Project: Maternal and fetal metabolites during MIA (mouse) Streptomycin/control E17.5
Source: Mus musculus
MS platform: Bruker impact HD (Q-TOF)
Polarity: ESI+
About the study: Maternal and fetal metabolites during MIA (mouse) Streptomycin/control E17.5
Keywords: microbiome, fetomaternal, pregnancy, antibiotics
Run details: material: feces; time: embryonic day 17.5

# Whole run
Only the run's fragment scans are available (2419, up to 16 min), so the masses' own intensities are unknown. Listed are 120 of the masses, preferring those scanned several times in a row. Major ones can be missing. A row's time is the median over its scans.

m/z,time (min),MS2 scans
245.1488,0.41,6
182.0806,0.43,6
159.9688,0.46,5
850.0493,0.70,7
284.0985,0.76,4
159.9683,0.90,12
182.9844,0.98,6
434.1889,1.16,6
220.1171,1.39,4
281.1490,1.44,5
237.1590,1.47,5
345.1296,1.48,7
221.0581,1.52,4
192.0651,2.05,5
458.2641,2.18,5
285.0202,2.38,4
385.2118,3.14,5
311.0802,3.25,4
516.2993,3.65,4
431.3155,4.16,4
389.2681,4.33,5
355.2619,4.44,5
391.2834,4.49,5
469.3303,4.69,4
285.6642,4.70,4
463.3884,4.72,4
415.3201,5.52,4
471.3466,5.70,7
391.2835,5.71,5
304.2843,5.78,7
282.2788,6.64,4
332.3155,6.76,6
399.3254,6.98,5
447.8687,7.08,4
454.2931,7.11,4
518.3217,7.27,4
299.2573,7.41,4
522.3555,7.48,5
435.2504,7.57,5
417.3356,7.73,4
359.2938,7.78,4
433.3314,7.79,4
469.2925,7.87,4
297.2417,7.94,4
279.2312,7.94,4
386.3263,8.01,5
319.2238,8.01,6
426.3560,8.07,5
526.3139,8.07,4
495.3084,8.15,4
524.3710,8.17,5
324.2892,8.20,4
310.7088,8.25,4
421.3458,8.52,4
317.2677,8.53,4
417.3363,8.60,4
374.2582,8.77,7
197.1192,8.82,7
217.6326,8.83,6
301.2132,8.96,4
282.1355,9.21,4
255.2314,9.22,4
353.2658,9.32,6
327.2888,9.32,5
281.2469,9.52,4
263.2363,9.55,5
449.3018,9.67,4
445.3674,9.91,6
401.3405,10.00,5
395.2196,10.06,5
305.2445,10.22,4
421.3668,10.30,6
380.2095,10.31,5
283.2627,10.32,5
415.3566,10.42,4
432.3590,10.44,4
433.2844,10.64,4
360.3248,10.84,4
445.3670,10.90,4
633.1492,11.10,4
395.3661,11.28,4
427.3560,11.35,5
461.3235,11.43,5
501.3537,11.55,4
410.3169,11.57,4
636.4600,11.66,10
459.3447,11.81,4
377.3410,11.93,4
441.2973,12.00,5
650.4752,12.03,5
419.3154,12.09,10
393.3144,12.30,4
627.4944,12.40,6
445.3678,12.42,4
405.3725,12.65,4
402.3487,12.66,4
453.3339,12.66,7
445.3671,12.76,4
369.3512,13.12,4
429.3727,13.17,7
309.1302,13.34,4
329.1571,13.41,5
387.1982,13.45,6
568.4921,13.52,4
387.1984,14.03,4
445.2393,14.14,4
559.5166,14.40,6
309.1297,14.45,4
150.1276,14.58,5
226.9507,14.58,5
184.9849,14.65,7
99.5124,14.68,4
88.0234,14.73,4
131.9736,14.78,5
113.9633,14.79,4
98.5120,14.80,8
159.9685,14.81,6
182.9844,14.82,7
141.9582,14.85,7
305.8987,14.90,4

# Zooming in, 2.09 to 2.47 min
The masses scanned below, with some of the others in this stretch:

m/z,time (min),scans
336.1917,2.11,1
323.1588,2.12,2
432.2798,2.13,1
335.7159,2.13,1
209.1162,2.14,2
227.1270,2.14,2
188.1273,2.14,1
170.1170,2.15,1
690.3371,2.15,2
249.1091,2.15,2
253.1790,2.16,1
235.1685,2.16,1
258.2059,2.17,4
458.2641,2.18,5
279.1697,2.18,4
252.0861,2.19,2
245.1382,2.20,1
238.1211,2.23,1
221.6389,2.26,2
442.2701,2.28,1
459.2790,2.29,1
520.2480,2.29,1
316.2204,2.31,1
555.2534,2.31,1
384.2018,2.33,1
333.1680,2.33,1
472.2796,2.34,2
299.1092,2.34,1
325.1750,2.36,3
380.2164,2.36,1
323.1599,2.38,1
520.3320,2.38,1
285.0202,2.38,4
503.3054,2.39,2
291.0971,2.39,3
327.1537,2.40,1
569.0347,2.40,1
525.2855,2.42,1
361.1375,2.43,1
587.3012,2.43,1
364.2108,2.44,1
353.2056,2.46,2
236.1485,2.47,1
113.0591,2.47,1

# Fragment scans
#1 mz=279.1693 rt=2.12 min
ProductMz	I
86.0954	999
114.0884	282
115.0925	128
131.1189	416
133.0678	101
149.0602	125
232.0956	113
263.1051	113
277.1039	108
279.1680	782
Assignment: Ion formula probably C15H23N2O3+.

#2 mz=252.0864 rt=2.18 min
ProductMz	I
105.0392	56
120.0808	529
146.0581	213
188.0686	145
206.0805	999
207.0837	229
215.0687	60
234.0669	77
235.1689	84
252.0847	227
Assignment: Ion C12H14NO5+, likely [M+H]+ of C12H13NO5; structure open. A better scan would help confirm this.
Assigned peaks:
- 120.0808 C8H10N+ (loss of C4H4O5)
- 206.0805 C11H12NO3+ (loss of CH2O2)
- 252.0847 precursor
Candidates for C12H13NO5 [M+H]+, with the chance of each:
- n-carboxyacetyl-d-phenylalanine, O=C(O)CC(=O)NC(Cc1ccccc1)C(=O)O (10%)
- none of these (90%)

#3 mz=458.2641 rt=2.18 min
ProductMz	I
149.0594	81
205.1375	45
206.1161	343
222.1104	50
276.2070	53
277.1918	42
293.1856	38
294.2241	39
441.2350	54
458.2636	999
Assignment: Ion C25H36N3O5+, likely [M+H]+ of C25H35N3O5; structure open. A better scan would help confirm this.
Assigned peaks:
- 149.0594 C9H9O2+
- 206.1161 C12H16NO2+
- 276.2070 C16H26N3O+ (loss of C9H10O4)
- 293.1856 C16H25N2O3+ (loss of C9H11NO2)
- 458.2636 precursor

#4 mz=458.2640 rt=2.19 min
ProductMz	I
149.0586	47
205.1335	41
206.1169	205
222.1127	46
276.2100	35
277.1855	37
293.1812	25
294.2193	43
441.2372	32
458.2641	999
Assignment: Ion C25H36N3O5+, likely [M+H]+ of C25H35N3O5; structure open. Class: Phenols.
Assigned peaks:
- 149.0586 C9H9O2+
- 205.1335 C12H17N2O+
- 206.1169 C12H16NO2+
- 222.1127 C12H16NO3+
- 441.2372 C25H33N2O5+ (loss of NH3)
- 458.2641 precursor
Candidates for C25H35N3O5 [M+H]+, with the chance of each:
- O=C(CCc1ccc(O)c(O)c1)NCCCCNCCCNC(=O)CCc1cccc(O)c1 (in silico) (16%)
- O=C(CCc1ccc(O)c(O)c1)NCCCCNCCCNC(=O)CCc1ccc(O)cc1 (in silico) (3%)
- none of these (81%)

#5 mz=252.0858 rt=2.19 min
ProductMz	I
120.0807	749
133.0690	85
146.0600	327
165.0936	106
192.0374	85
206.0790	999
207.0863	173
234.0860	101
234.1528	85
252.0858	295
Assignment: Ion formula C12H14NO5+; adduct and structure open. A better scan would help confirm this.

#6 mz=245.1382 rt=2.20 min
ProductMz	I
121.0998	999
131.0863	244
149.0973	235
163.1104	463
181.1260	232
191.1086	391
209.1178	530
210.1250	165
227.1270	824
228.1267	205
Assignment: Ion formula probably C12H21O5+.

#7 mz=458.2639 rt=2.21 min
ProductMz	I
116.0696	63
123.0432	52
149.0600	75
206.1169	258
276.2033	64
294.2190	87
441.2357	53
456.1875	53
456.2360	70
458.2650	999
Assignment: Ion C25H36N3O5+, likely [M+H]+ of C25H35N3O5; structure open.
Assigned peaks:
- 116.0696 C5H10NO2+
- 123.0432 C7H7O2+
- 149.0600 C9H9O2+
- 206.1169 C12H16NO2+
- 294.2190 C18H30O3+•
- 441.2357 C25H33N2O5+ (loss of NH3)
- 458.2650 precursor

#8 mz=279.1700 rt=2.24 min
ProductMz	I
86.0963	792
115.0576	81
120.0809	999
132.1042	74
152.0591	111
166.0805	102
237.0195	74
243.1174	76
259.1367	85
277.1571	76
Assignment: Tentatively H-Leu-Phe-OH, CC(C)CC(N)C(=O)NC(Cc1ccccc1)C(=O)O or a related isomer (C15H22N2O3, [M+H]+). Class: Carboxylic acids and derivatives.
Assigned peaks:
- 86.0963 C5H12N+ (loss of C10H11NO3)
- 120.0809 C8H10N+ (loss of C7H13NO3)
Candidates for C15H22N2O3 [M+H]+, with the chance of each:
- H-Leu-Phe-OH, CC(C)CC(N)C(=O)NC(Cc1ccccc1)C(=O)O (35%)
- H-Ile-Phe, CCC(C)C(N)C(=O)NC(Cc1ccccc1)C(=O)O (4%)
- none of these (61%)

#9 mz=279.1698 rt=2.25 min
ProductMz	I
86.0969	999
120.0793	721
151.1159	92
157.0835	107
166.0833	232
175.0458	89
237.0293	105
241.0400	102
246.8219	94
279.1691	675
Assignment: Ion C15H23N2O3+, likely [M+H]+ of C15H22N2O3; structure open.

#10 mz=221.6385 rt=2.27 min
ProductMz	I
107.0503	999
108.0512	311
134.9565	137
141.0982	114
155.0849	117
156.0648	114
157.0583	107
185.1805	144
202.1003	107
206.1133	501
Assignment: No formula scored well. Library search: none.

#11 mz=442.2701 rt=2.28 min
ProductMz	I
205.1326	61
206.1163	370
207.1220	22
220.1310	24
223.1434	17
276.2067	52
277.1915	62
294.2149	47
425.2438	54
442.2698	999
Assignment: Ion C25H36N3O4+, likely [M+H]+ of C25H35N3O4; structure open. Class: Phenols.
Assigned peaks:
- 205.1326 C12H17N2O+
- 206.1163 C12H16NO2+
- 223.1434 C12H19N2O2+
- 276.2067 C16H26N3O+ (loss of C9H10O3)
- 425.2438 C25H33N2O4+ (loss of NH3)
- 442.2698 precursor
Candidates for C25H35N3O4 [M+H]+, with the chance of each:
- NCCCCN(CCCNC(=O)CCc1ccc(O)cc1)C(=O)CCc1ccc(O)cc1 (in silico) (11%)
- O=C(CCc1ccc(O)cc1)NCCCCNCCCNC(=O)CCc1ccc(O)cc1 (in silico) (5%)
- none of these (84%)

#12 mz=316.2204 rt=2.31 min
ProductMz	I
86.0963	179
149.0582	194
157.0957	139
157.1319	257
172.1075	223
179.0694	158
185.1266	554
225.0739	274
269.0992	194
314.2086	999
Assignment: By mass alone: 86.0963 C5H12N+. Often a marker: 86.0963 (leucine or isoleucine immonium); isomers are possible. No formula scored well. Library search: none.

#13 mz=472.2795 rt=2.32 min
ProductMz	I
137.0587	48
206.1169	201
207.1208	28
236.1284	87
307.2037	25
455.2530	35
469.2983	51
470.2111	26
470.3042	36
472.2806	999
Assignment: Ion formula probably C26H38N3O5+.
Assigned peaks:
- 137.0587 C8H9O2+
- 206.1169 C12H16NO2+
- 236.1284 C13H18NO3+
- 455.2530 C26H35N2O5+ (loss of NH3)
- 472.2806 precursor

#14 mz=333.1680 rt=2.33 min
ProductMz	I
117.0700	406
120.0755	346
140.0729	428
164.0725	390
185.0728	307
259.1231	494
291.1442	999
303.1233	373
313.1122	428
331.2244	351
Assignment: By mass alone: 117.0700 C9H9+. No formula scored well. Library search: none.

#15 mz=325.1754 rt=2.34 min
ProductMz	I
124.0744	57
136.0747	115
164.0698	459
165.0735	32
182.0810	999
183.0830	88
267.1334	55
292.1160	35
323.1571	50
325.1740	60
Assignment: Ion formula probably C16H25N2O5+. The call may need more than this one scan.
Assigned peaks:
- 124.0744 C7H10NO+
- 136.0747 C8H10NO+ (loss of C8H15NO4)
- 164.0698 C9H10NO2+ (loss of C7H15NO3)
- 182.0810 C9H12NO3+ (loss of C7H13NO2)
- 267.1334 C13H19N2O4+ (loss of C3H6O)
- 325.1740 precursor

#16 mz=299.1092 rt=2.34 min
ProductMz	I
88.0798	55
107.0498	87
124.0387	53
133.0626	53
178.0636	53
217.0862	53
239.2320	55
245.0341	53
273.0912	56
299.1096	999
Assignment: Ion formula probably C12H20NaO7+. This ion alone may not settle the call.

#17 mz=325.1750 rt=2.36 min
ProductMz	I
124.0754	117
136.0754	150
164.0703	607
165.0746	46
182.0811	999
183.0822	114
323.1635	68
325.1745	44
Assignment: Ion formula probably C16H25N2O5+. The call may need more than this one scan.
Assigned peaks:
- 124.0754 C7H10NO+
- 136.0754 C8H10NO+ (loss of C8H15NO4)
- 164.0703 C9H10NO2+ (loss of C7H15NO3)
- 182.0811 C9H12NO3+ (loss of C7H13NO2)
- 325.1745 precursor

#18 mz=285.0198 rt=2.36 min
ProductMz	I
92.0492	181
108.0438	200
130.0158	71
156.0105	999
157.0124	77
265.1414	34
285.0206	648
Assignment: Tentatively Sulfachloropyridazine, Nc1ccc(S(=O)(=O)Nc2ccc(Cl)nn2)cc1 (C10H9ClN4O2S, [M+H]+). Class: Benzene and substituted derivatives.
Assigned peaks:
- 92.0492 C6H6N+ (loss of C4H4ClN3O2S)
- 108.0438 C6H6NO+ (loss of C4H4ClN3OS)
- 130.0158 C4H5ClN3+ (loss of C6H5NO2S)
- 156.0105 C6H6NO2S+ (loss of C4H4ClN3)
- 285.0206 precursor
Candidates for C10H9ClN4O2S [M+H]+, with the chance of each:
- Sulfachloropyridazine, Nc1ccc(S(=O)(=O)Nc2ccc(Cl)nn2)cc1 (59%)
- Sulfaclozine, Nc1ccc(S(=O)(=O)Nc2cncc(Cl)n2)cc1 (4%)
- none of these (37%)

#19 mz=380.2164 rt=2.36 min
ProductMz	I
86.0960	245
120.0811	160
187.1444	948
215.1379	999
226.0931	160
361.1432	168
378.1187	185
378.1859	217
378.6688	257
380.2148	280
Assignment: Ion formula probably C19H30N3O5+. A better scan would help confirm this.
Assigned peaks:
- 86.0960 C5H12N+
- 120.0811 C8H10N+
- 187.1444 C9H19N2O2+ (loss of C10H11NO3)
- 215.1379 C10H19N2O3+ (loss of C9H11NO2)
- 380.2148 precursor

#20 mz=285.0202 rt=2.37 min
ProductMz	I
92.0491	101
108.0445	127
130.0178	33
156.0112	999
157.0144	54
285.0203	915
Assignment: Tentatively Sulfachloropyridazine, Nc1ccc(S(=O)(=O)Nc2ccc(Cl)nn2)cc1 (C10H9ClN4O2S, [M+H]+). Class: Benzene and substituted derivatives.
Assigned peaks:
- 92.0491 C6H6N+ (loss of C4H4ClN3O2S)
- 108.0445 C6H6NO+ (loss of C4H4ClN3OS)
- 156.0112 C6H6NO2S+ (loss of C4H4ClN3)
- 285.0203 precursor
Candidates for C10H9ClN4O2S [M+H]+, with the chance of each:
- Sulfachloropyridazine, Nc1ccc(S(=O)(=O)Nc2ccc(Cl)nn2)cc1 (61%)
- Sulfaclozine, Nc1ccc(S(=O)(=O)Nc2cncc(Cl)n2)cc1 (4%)
- none of these (35%)

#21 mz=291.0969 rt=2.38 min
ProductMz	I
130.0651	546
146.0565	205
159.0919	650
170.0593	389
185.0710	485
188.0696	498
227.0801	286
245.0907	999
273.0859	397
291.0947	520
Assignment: Losses from the precursor: H2O to 273.0859, CH2O2 to 245.0907, CH2O2 + H2O to 227.0801. By mass alone: 130.0651 C9H8N+. Often a marker: 130.0651 (indole methylene); isomers are possible. No formula scored well. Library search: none.

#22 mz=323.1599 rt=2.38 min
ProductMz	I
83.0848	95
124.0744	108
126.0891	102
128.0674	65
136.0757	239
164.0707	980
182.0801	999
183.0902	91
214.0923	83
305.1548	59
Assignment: Ion formula probably C16H23N2O5+. The call may need more than this one scan.
Assigned peaks:
- 83.0848 C6H11+
- 124.0744 C7H10NO+ (loss of C9H13NO4)
- 136.0757 C8H10NO+ (loss of C8H13NO4)
- 164.0707 C9H10NO2+ (loss of C7H13NO3)
- 182.0801 C9H12NO3+ (loss of C7H11NO2)

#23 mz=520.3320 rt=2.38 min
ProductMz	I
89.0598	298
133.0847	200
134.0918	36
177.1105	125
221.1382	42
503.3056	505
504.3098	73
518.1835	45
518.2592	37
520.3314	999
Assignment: Likely undecaethylene glycol, OCCOCCOCCOCCOCCOCCOCCOCCOCCOCCOCCO (C22H46O12, [M+NH4]+). A better scan would help confirm this.
Assigned peaks:
- 89.0598 C4H9O2+ (*CCOCCO)
- 133.0847 C6H13O3+ (*CCOCCOCCO)
- 221.1382 C10H21O5+ (*CCOCCOCCOCCOCCO)
- 503.3056 C22H47O12+ (loss of NH3)
- 520.3314 precursor
Candidates for C22H46O12 [M+NH4]+, with the chance of each:
- undecaethylene glycol, OCCOCCOCCOCCOCCOCCOCCOCCOCCOCCOCCO (78%)
- none of these (22%)

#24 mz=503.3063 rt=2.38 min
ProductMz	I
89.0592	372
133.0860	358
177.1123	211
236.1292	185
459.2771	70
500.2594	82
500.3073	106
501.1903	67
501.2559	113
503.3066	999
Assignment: Appears at about the same time as scan 23, and the two masses fit one molecule, C22H46O12, as [M+NH4]+ there and [M+H]+ here. From this scan alone: By mass alone: 133.0860 C6H13O3+, 89.0592 C4H9O2+. Often a marker: 133.0860 (polyethylene glycol unit), 89.0592 (polyethylene glycol unit); isomers are possible. No formula scored well. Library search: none.

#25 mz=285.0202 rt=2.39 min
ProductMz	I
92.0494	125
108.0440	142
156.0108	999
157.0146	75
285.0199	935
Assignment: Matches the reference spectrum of Sulfachloropyridazine. Formula C10H9ClN4O2S, ion [M+H]+, structure Nc1ccc(S(=O)(=O)Nc2ccc(Cl)nn2)cc1. Alternative with the same formula: Sulfaclozine (Nc1ccc(S(=O)(=O)Nc2cncc(Cl)n2)cc1). Class: Benzenoids > Benzene and substituted derivatives.
Assigned peaks:
- 92.0494 C6H6N+ (loss of C4H4ClN3O2S)
- 108.0440 C6H6NO+ (loss of C4H4ClN3OS)
- 156.0108 C6H6NO2S+ (loss of C4H4ClN3)
- 285.0199 precursor

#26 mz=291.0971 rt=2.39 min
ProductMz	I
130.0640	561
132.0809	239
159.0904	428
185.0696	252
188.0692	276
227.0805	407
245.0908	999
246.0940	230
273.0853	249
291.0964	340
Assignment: Tentatively Malonyltryptophan, O=C(O)CC(=O)NC(Cc1c[nH]c2ccccc12)C(=O)O (C14H14N2O5, [M+H]+). Class: Carboxylic acids and derivatives.
Assigned peaks:
- 130.0640 C9H8N+ (loss of C5H7NO5)
- 132.0809 C9H10N+ (loss of C5H5NO5)
- 159.0904 C10H11N2+ (loss of C4H4O5)
- 185.0696 C11H9N2O+ (loss of C3H6O4)
- 188.0692 C11H10NO2+ (loss of C3H5NO3)
- 227.0805 C13H11N2O2+ (loss of CH2O2 + H2O)
- 245.0908 C13H13N2O3+ (loss of CH2O2)
- 273.0853 C14H13N2O4+ (loss of H2O)
- 291.0964 precursor
Candidates for C14H14N2O5 [M+H]+, with the chance of each:
- Malonyltryptophan, O=C(O)CC(=O)NC(Cc1c[nH]c2ccccc12)C(=O)O (65%)
- none of these (35%)

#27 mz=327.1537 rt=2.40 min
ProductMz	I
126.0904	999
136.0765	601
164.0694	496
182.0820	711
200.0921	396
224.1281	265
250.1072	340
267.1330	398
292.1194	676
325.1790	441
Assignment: Ion formula probably C15H23N2O6+. A better scan would help confirm this.

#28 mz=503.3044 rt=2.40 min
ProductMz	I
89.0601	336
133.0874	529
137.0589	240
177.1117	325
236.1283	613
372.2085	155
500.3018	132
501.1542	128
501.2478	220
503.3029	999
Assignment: Appears at about the same time as scan 23, and the two masses fit one molecule, C22H46O12, as [M+NH4]+ there and [M+H]+ here. The ion is then C22H47O12+.

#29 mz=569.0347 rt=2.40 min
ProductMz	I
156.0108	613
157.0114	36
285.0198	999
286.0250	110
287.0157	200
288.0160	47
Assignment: Elutes with scan 25, and the two masses fit one molecule, C10H9ClN4O2S, as [M+H]+ there and [2M+H]+ here. The ion is then C20H19Cl2N8O4S2+.

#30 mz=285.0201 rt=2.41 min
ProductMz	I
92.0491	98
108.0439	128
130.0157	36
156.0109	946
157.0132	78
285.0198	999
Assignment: Sulfachloropyridazine, C10H9ClN4O2S, [M+H]+, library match (level 2). SMILES Nc1ccc(S(=O)(=O)Nc2ccc(Cl)nn2)cc1 Alternative with the same formula: Sulfaclozine (Nc1ccc(S(=O)(=O)Nc2cncc(Cl)n2)cc1). Compound class: Benzene and substituted derivatives.
Assigned peaks:
- 92.0491 C6H6N+ (loss of C4H4ClN3O2S)
- 108.0439 C6H6NO+ (loss of C4H4ClN3OS)
- 130.0157 C4H5ClN3+ (loss of C6H5NO2S)
- 156.0109 C6H6NO2S+ (loss of C4H4ClN3)
- 285.0198 precursor

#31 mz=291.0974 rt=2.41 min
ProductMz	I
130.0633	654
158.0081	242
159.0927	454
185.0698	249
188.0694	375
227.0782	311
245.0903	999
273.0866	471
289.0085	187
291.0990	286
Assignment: Ion formula C14H15N2O5+; adduct and structure open.

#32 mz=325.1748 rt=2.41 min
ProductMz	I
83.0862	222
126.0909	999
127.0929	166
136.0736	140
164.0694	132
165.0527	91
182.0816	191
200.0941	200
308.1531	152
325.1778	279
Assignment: Ion formula probably C16H25N2O5+. The call may need more than this one scan.
Assigned peaks:
- 83.0862 C6H11+
- 126.0909 C7H12NO+ (loss of C9H13NO4)
- 164.0694 C9H10NO2+ (loss of C7H15NO3)
- 182.0816 C9H12NO3+ (loss of C7H13NO2)
- 325.1778 precursor

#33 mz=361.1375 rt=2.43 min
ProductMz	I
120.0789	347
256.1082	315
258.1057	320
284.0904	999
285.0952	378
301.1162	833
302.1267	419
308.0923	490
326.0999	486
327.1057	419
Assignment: Losses from the precursor: H2O + NH3 to 326.0999, C2H4O2 to 301.1162. No formula scored well. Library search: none.

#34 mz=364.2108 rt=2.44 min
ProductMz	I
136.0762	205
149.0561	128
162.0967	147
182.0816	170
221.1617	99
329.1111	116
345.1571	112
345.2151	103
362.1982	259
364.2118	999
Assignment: Ion formula probably C20H30NO5+.

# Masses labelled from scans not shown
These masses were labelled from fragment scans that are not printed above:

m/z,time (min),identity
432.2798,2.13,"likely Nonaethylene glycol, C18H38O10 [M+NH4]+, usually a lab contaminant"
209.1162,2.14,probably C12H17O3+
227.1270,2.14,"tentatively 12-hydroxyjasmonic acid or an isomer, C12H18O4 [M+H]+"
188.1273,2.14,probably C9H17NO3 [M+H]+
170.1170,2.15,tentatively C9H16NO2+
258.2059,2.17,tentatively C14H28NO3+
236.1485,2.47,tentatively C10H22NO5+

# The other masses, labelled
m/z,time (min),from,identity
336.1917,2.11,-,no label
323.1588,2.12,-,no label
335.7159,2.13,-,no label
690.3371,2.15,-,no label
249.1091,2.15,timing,probably [M+Na]+ of the molecule that gives 227.1270 (tentatively 12-hydroxyjasmonic acid or an isomer)
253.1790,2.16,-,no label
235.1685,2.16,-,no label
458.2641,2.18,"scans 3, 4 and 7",probably C25H35N3O5 [M+H]+
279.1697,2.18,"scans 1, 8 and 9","tentatively H-Leu-Phe-OH or an isomer, C15H22N2O3 [M+H]+"
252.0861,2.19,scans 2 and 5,probably C12H13NO5 [M+H]+
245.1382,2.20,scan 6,tentatively C12H21O5+
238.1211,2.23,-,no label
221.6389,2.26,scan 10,no label
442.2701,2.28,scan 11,probably C25H35N3O4 [M+H]+
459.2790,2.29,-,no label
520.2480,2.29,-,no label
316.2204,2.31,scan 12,no label
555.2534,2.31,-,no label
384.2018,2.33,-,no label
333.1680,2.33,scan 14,no label
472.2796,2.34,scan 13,tentatively C26H38N3O5+
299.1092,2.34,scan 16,tentatively C12H20NaO7+
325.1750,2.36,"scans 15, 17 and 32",tentatively C16H25N2O5+
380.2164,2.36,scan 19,tentatively C19H30N3O5+
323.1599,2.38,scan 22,tentatively C16H23N2O5+
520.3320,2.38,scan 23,"likely undecaethylene glycol, C22H46O12 [M+NH4]+, usually a lab contaminant"
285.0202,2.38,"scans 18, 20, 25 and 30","putatively Sulfachloropyridazine or an isomer, C10H9ClN4O2S [M+H]+, often an added standard"
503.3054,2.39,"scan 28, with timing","probably [M+H]+ of the molecule that gives 520.3320 (likely undecaethylene glycol), usually a lab contaminant"
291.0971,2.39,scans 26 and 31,"tentatively Malonyltryptophan, C14H14N2O5 [M+H]+"
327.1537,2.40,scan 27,tentatively C15H23N2O6+
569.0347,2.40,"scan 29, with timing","probably [2M+H]+ of the molecule that gives 285.0202 (putatively Sulfachloropyridazine or an isomer), often an added standard"
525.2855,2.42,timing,"probably [M+Na]+ of the molecule that gives 520.3320 (likely undecaethylene glycol), usually a lab contaminant"
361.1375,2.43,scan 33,no label
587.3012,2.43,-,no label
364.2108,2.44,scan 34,tentatively C20H30NO5+
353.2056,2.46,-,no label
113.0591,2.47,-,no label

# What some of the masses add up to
- At 2.14 min, 2 masses probably come from one molecule, tentatively 12-hydroxyjasmonic acid or an isomer (C12H18O4): 227.1270 [M+H]+ and 249.1091 [M+Na]+.
- At 2.38 min, 3 masses probably come from one molecule, likely undecaethylene glycol (C22H46O12), usually a lab contaminant: 520.3320 [M+NH4]+, 503.3054 [M+H]+ and 525.2855 [M+Na]+.
- At 2.38 min, 2 masses probably come from one molecule, putatively Sulfachloropyridazine or an isomer (C10H9ClN4O2S), often an added standard: 285.0202 [M+H]+ and 569.0347 [2M+H]+.